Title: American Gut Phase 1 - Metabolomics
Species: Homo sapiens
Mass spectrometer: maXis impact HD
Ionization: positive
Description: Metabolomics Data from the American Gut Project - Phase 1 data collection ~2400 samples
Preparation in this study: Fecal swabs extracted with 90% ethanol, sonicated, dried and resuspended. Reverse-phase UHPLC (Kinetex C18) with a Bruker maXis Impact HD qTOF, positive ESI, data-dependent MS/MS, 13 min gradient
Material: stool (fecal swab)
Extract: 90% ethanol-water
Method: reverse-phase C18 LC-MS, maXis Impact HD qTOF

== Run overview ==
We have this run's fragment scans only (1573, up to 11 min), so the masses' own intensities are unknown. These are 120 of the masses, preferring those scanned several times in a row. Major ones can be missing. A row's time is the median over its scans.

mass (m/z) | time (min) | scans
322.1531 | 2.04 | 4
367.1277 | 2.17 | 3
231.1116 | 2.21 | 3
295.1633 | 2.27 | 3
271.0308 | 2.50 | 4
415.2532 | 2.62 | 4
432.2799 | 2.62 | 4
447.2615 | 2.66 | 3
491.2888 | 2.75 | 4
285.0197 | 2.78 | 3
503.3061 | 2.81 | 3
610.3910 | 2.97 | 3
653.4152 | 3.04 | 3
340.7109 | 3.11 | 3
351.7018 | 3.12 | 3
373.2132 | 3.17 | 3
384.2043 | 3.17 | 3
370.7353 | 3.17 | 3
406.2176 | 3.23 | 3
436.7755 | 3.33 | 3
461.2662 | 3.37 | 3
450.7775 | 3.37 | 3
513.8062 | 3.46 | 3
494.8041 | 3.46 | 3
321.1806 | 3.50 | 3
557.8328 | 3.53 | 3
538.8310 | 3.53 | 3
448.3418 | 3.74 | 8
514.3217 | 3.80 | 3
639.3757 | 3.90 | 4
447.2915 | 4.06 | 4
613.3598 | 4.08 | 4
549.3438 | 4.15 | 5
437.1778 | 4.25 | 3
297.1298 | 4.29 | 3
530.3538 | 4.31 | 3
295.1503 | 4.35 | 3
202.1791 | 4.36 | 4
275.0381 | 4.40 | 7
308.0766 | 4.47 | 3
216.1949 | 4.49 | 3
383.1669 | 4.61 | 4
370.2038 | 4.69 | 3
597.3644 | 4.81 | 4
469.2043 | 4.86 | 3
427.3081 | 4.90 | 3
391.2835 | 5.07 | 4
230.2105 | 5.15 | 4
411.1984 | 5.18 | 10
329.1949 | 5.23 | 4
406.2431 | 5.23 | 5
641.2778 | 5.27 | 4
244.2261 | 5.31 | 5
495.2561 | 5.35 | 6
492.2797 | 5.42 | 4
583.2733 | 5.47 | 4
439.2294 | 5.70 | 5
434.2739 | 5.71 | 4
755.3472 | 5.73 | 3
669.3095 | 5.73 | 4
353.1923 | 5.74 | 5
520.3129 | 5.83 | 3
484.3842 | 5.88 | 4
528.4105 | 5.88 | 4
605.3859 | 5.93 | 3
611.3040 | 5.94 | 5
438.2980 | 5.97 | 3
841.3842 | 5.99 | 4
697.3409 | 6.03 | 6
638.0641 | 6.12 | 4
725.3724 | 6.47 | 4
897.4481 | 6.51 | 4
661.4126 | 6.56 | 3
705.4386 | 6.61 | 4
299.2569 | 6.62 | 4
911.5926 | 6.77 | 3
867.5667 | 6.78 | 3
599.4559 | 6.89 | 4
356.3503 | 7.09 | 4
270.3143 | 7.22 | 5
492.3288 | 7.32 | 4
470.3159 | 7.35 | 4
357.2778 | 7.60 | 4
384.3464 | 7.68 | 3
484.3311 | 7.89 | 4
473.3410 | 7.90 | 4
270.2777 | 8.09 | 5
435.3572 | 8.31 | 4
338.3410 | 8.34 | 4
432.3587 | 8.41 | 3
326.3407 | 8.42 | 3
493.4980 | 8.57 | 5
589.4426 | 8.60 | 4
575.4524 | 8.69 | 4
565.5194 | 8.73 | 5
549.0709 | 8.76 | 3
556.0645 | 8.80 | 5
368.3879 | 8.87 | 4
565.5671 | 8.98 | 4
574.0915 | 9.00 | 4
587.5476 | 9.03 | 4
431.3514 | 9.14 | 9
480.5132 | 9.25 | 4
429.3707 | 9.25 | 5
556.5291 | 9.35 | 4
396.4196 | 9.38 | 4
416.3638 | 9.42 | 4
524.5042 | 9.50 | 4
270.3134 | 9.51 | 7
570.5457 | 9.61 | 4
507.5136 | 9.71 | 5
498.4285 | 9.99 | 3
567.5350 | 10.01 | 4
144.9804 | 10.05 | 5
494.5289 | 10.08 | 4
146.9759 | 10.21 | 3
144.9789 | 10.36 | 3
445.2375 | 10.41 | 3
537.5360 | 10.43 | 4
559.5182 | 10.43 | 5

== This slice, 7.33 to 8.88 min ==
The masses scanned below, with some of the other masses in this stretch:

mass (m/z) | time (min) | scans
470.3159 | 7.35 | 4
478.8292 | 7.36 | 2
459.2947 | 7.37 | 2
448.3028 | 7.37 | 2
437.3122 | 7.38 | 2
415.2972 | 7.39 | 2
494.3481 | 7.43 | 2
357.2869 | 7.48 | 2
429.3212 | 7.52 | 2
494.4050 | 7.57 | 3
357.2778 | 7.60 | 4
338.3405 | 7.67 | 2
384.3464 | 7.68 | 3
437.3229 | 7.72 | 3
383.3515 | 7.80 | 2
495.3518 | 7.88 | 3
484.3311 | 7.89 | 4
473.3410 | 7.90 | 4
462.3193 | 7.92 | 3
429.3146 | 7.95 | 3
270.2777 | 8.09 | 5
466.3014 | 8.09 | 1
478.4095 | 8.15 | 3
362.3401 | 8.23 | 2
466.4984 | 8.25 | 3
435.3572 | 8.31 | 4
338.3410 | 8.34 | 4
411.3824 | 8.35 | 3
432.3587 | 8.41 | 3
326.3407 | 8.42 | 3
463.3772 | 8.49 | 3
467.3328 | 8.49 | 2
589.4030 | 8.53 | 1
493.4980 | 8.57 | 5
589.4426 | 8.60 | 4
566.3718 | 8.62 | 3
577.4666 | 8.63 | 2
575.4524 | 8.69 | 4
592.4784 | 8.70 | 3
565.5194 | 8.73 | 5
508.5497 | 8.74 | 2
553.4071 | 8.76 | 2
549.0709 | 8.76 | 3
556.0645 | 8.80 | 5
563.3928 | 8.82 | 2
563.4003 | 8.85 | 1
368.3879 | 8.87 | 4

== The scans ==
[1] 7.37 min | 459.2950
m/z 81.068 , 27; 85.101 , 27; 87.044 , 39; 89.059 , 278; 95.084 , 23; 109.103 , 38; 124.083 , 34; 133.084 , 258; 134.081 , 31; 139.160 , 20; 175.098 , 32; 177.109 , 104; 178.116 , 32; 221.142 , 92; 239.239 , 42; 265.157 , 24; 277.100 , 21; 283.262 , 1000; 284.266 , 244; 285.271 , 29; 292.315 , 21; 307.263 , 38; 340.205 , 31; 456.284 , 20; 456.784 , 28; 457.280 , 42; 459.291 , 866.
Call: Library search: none. No confident formula. Neutral losses: C6H8O6 to 283.262. Fragments with one fitting formula: 89.059 C4H9O2+. Often a marker: 89.059 (polyethylene glycol unit); isomers are possible.

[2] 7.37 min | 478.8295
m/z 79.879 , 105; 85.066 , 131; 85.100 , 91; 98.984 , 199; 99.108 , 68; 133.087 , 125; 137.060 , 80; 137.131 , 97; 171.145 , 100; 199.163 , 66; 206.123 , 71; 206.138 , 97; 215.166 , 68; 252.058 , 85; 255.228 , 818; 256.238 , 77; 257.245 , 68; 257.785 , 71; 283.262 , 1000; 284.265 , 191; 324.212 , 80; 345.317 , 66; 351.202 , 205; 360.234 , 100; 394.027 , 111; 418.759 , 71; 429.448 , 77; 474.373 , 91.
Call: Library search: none. No confident formula. Fragments with one fitting formula: 137.131 C10H17+, 137.060 C8H9O2+, 85.100 C6H13+.

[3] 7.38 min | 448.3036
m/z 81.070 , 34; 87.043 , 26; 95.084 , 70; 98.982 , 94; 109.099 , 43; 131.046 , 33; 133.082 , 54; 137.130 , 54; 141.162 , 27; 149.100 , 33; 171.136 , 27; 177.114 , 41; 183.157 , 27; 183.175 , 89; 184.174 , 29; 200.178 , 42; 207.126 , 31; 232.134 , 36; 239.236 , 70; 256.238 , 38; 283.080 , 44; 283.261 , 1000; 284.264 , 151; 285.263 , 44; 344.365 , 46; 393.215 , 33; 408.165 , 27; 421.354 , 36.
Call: The ion is C26H42NO5+. A better scan would help confirm this. (p = 0.91)

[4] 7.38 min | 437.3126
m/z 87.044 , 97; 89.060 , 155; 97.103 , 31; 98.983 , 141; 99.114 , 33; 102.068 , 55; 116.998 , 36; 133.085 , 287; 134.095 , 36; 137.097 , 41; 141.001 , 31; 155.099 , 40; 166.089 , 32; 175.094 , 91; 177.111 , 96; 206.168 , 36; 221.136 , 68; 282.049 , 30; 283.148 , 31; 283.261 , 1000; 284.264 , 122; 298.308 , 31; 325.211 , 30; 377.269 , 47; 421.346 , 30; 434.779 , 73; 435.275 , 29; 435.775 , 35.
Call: Ion formula probably C22H45O8+. A better scan would help confirm this. (p = 0.74)

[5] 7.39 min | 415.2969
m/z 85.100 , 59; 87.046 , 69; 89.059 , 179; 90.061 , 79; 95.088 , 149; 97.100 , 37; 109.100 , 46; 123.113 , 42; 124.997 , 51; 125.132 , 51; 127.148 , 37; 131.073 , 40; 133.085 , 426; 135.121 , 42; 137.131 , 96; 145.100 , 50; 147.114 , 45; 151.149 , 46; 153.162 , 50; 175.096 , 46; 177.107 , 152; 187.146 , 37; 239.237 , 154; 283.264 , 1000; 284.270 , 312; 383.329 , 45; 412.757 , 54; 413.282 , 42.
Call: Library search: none. No confident formula. Fragments with one fitting formula: 125.132 C9H17+, 89.059 C4H9O2+, 85.100 C6H13+. Often a marker: 89.059 (polyethylene glycol unit); isomers are possible.

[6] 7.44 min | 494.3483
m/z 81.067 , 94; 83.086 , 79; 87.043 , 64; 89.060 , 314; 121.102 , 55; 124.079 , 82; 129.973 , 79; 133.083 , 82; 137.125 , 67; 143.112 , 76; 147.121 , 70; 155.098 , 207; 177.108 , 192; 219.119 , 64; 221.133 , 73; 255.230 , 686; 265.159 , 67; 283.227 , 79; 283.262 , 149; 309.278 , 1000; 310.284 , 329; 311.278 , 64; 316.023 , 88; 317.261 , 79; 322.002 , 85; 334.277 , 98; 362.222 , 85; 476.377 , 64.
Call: Ion formula probably C28H48NO6+. A better scan would help confirm this. (p = 0.78)

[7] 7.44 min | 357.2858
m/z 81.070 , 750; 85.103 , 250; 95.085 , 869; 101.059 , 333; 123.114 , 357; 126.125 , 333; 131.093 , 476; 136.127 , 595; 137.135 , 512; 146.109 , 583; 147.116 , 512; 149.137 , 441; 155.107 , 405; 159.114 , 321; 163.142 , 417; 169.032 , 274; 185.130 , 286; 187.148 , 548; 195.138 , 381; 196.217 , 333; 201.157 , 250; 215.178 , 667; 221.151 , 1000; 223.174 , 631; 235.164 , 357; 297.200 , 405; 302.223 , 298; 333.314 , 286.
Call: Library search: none. No confident formula. Fragments with one fitting formula: 155.107 C9H15O2+, 147.116 C11H15+, 95.085 C7H11+, 81.070 C6H9+.

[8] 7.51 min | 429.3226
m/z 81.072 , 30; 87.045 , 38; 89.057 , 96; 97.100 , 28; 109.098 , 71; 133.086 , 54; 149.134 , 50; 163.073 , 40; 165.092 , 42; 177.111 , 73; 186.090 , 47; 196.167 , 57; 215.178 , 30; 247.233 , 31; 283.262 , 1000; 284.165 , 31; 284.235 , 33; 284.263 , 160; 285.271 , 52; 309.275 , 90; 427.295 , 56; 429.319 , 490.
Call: Ion formula probably C24H45O6+. A better scan would help confirm this. (p = 0.83)

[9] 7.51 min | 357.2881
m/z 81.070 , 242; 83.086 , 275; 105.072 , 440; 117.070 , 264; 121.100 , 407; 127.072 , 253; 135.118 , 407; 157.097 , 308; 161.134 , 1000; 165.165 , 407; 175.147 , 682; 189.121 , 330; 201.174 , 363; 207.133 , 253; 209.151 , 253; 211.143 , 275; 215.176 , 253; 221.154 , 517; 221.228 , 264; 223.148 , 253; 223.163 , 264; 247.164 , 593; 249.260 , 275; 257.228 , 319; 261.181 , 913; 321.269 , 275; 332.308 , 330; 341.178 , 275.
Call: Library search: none. No confident formula. Fragments with one fitting formula: 117.070 C9H9+, 83.086 C6H11+, 81.070 C6H9+.

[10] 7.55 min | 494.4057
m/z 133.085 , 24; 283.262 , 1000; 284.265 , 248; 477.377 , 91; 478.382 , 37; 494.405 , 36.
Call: The ion is C26H56NO7+. Much of the strong signal is not assigned to this ion.

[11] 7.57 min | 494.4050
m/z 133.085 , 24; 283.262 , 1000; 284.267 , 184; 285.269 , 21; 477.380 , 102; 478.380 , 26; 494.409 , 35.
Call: The ion is C26H56NO7+. Much of the strong signal is not assigned to this ion.

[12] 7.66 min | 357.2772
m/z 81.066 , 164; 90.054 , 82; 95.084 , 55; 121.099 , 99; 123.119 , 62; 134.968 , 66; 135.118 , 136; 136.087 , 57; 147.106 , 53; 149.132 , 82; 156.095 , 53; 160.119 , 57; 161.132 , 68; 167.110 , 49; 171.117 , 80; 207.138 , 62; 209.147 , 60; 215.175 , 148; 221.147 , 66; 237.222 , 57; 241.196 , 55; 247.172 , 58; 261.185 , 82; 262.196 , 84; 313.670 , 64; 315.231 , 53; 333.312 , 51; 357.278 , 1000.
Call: Ion formula probably C24H37O2+. A better scan would help confirm this.

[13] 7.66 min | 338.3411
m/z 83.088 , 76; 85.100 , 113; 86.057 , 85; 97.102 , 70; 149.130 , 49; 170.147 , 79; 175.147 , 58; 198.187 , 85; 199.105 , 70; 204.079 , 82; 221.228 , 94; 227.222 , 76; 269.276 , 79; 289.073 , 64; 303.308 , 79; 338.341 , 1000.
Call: The ion is C22H44NO+. A better scan would help confirm this.

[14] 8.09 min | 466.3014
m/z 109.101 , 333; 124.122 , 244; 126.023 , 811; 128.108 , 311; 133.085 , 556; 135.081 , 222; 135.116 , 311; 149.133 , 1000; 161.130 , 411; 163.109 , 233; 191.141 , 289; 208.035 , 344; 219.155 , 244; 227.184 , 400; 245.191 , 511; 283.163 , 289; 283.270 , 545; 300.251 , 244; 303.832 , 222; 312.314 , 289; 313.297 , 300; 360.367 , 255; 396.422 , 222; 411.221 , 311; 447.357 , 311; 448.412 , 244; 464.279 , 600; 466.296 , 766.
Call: Ion formula probably C26H44NO4S+. A better scan would help confirm this.

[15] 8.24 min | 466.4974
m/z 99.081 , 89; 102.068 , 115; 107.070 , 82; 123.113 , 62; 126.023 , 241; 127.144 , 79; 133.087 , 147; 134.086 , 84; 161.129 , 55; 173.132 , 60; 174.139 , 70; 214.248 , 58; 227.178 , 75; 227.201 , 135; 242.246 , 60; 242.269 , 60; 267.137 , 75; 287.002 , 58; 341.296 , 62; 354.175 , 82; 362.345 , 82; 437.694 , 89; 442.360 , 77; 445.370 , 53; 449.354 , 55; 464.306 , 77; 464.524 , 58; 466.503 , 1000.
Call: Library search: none. No confident formula. Fragments with one fitting formula: 173.132 C13H17+, 107.070 C4H11O3+, 99.081 C6H11O+.

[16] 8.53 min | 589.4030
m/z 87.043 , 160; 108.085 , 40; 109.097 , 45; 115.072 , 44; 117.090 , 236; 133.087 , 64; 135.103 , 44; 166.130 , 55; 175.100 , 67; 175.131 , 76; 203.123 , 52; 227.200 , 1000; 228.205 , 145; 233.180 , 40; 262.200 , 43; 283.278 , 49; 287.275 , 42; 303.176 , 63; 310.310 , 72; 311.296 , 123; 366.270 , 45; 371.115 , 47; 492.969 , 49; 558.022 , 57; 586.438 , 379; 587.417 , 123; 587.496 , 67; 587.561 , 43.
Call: Ion formula probably C40H54NaO2+. This ion alone may not settle the call. (p = 0.60)

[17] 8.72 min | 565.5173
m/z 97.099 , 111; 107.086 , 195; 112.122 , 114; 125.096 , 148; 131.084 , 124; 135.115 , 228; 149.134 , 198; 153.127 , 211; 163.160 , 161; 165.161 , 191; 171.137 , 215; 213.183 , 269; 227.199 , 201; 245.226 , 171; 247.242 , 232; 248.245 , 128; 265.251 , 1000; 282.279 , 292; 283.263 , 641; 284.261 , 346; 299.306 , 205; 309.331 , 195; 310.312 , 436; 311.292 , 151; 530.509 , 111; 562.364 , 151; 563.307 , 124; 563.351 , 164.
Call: The ion is C36H69O4+.

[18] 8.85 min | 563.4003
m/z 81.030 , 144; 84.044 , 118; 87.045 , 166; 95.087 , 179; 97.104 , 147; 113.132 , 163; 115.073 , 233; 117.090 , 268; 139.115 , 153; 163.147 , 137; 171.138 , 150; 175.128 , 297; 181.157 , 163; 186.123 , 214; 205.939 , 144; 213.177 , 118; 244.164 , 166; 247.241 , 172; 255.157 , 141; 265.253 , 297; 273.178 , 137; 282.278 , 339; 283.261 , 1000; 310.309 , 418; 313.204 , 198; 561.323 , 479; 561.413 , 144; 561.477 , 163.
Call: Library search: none. No confident formula. Fragments with one fitting formula: 171.138 C10H19O2+, 163.147 C12H19+, 113.132 C8H17+, 87.045 C4H7O2+, 84.044 C4H6NO+.

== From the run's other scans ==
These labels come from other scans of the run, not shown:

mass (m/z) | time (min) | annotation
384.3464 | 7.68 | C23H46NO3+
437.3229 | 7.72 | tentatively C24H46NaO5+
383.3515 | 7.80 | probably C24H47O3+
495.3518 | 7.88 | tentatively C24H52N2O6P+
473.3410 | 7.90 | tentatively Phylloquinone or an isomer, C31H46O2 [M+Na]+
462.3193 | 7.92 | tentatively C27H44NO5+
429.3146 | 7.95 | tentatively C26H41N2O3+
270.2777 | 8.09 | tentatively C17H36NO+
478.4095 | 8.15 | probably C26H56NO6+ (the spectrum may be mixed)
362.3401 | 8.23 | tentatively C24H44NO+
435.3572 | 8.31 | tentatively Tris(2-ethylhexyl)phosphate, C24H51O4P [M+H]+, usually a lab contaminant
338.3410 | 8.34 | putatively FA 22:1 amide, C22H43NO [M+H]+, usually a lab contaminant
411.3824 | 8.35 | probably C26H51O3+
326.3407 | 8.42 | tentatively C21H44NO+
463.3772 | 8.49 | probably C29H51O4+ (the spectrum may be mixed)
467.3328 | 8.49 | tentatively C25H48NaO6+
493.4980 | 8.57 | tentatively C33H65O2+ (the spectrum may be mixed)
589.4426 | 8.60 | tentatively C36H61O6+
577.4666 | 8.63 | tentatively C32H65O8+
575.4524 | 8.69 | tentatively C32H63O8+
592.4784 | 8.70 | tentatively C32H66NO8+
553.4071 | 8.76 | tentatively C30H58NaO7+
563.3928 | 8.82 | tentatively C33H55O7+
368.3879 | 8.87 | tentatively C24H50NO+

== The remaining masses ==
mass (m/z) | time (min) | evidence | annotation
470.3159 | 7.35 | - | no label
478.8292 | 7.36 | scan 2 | no label
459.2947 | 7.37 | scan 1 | no label
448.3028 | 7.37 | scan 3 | probably C26H42NO5+
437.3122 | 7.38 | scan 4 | tentatively C22H45O8+
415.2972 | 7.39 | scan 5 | no label
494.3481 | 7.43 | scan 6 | tentatively C28H48NO6+
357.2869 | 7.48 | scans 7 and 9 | no label
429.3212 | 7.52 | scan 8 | tentatively C24H45O6+
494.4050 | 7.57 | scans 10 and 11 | probably C26H56NO7+ (the spectrum may be mixed)
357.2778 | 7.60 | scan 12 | tentatively C24H37O2+
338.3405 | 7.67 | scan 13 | probably C22H44NO+
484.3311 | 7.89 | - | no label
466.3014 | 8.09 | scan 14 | tentatively C26H44NO4S+
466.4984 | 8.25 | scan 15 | no label
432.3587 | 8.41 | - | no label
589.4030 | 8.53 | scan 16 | tentatively C40H54NaO2+
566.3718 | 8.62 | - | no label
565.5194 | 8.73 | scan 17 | probably C36H69O4+
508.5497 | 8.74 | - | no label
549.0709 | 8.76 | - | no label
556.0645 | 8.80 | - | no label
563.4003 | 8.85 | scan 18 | no label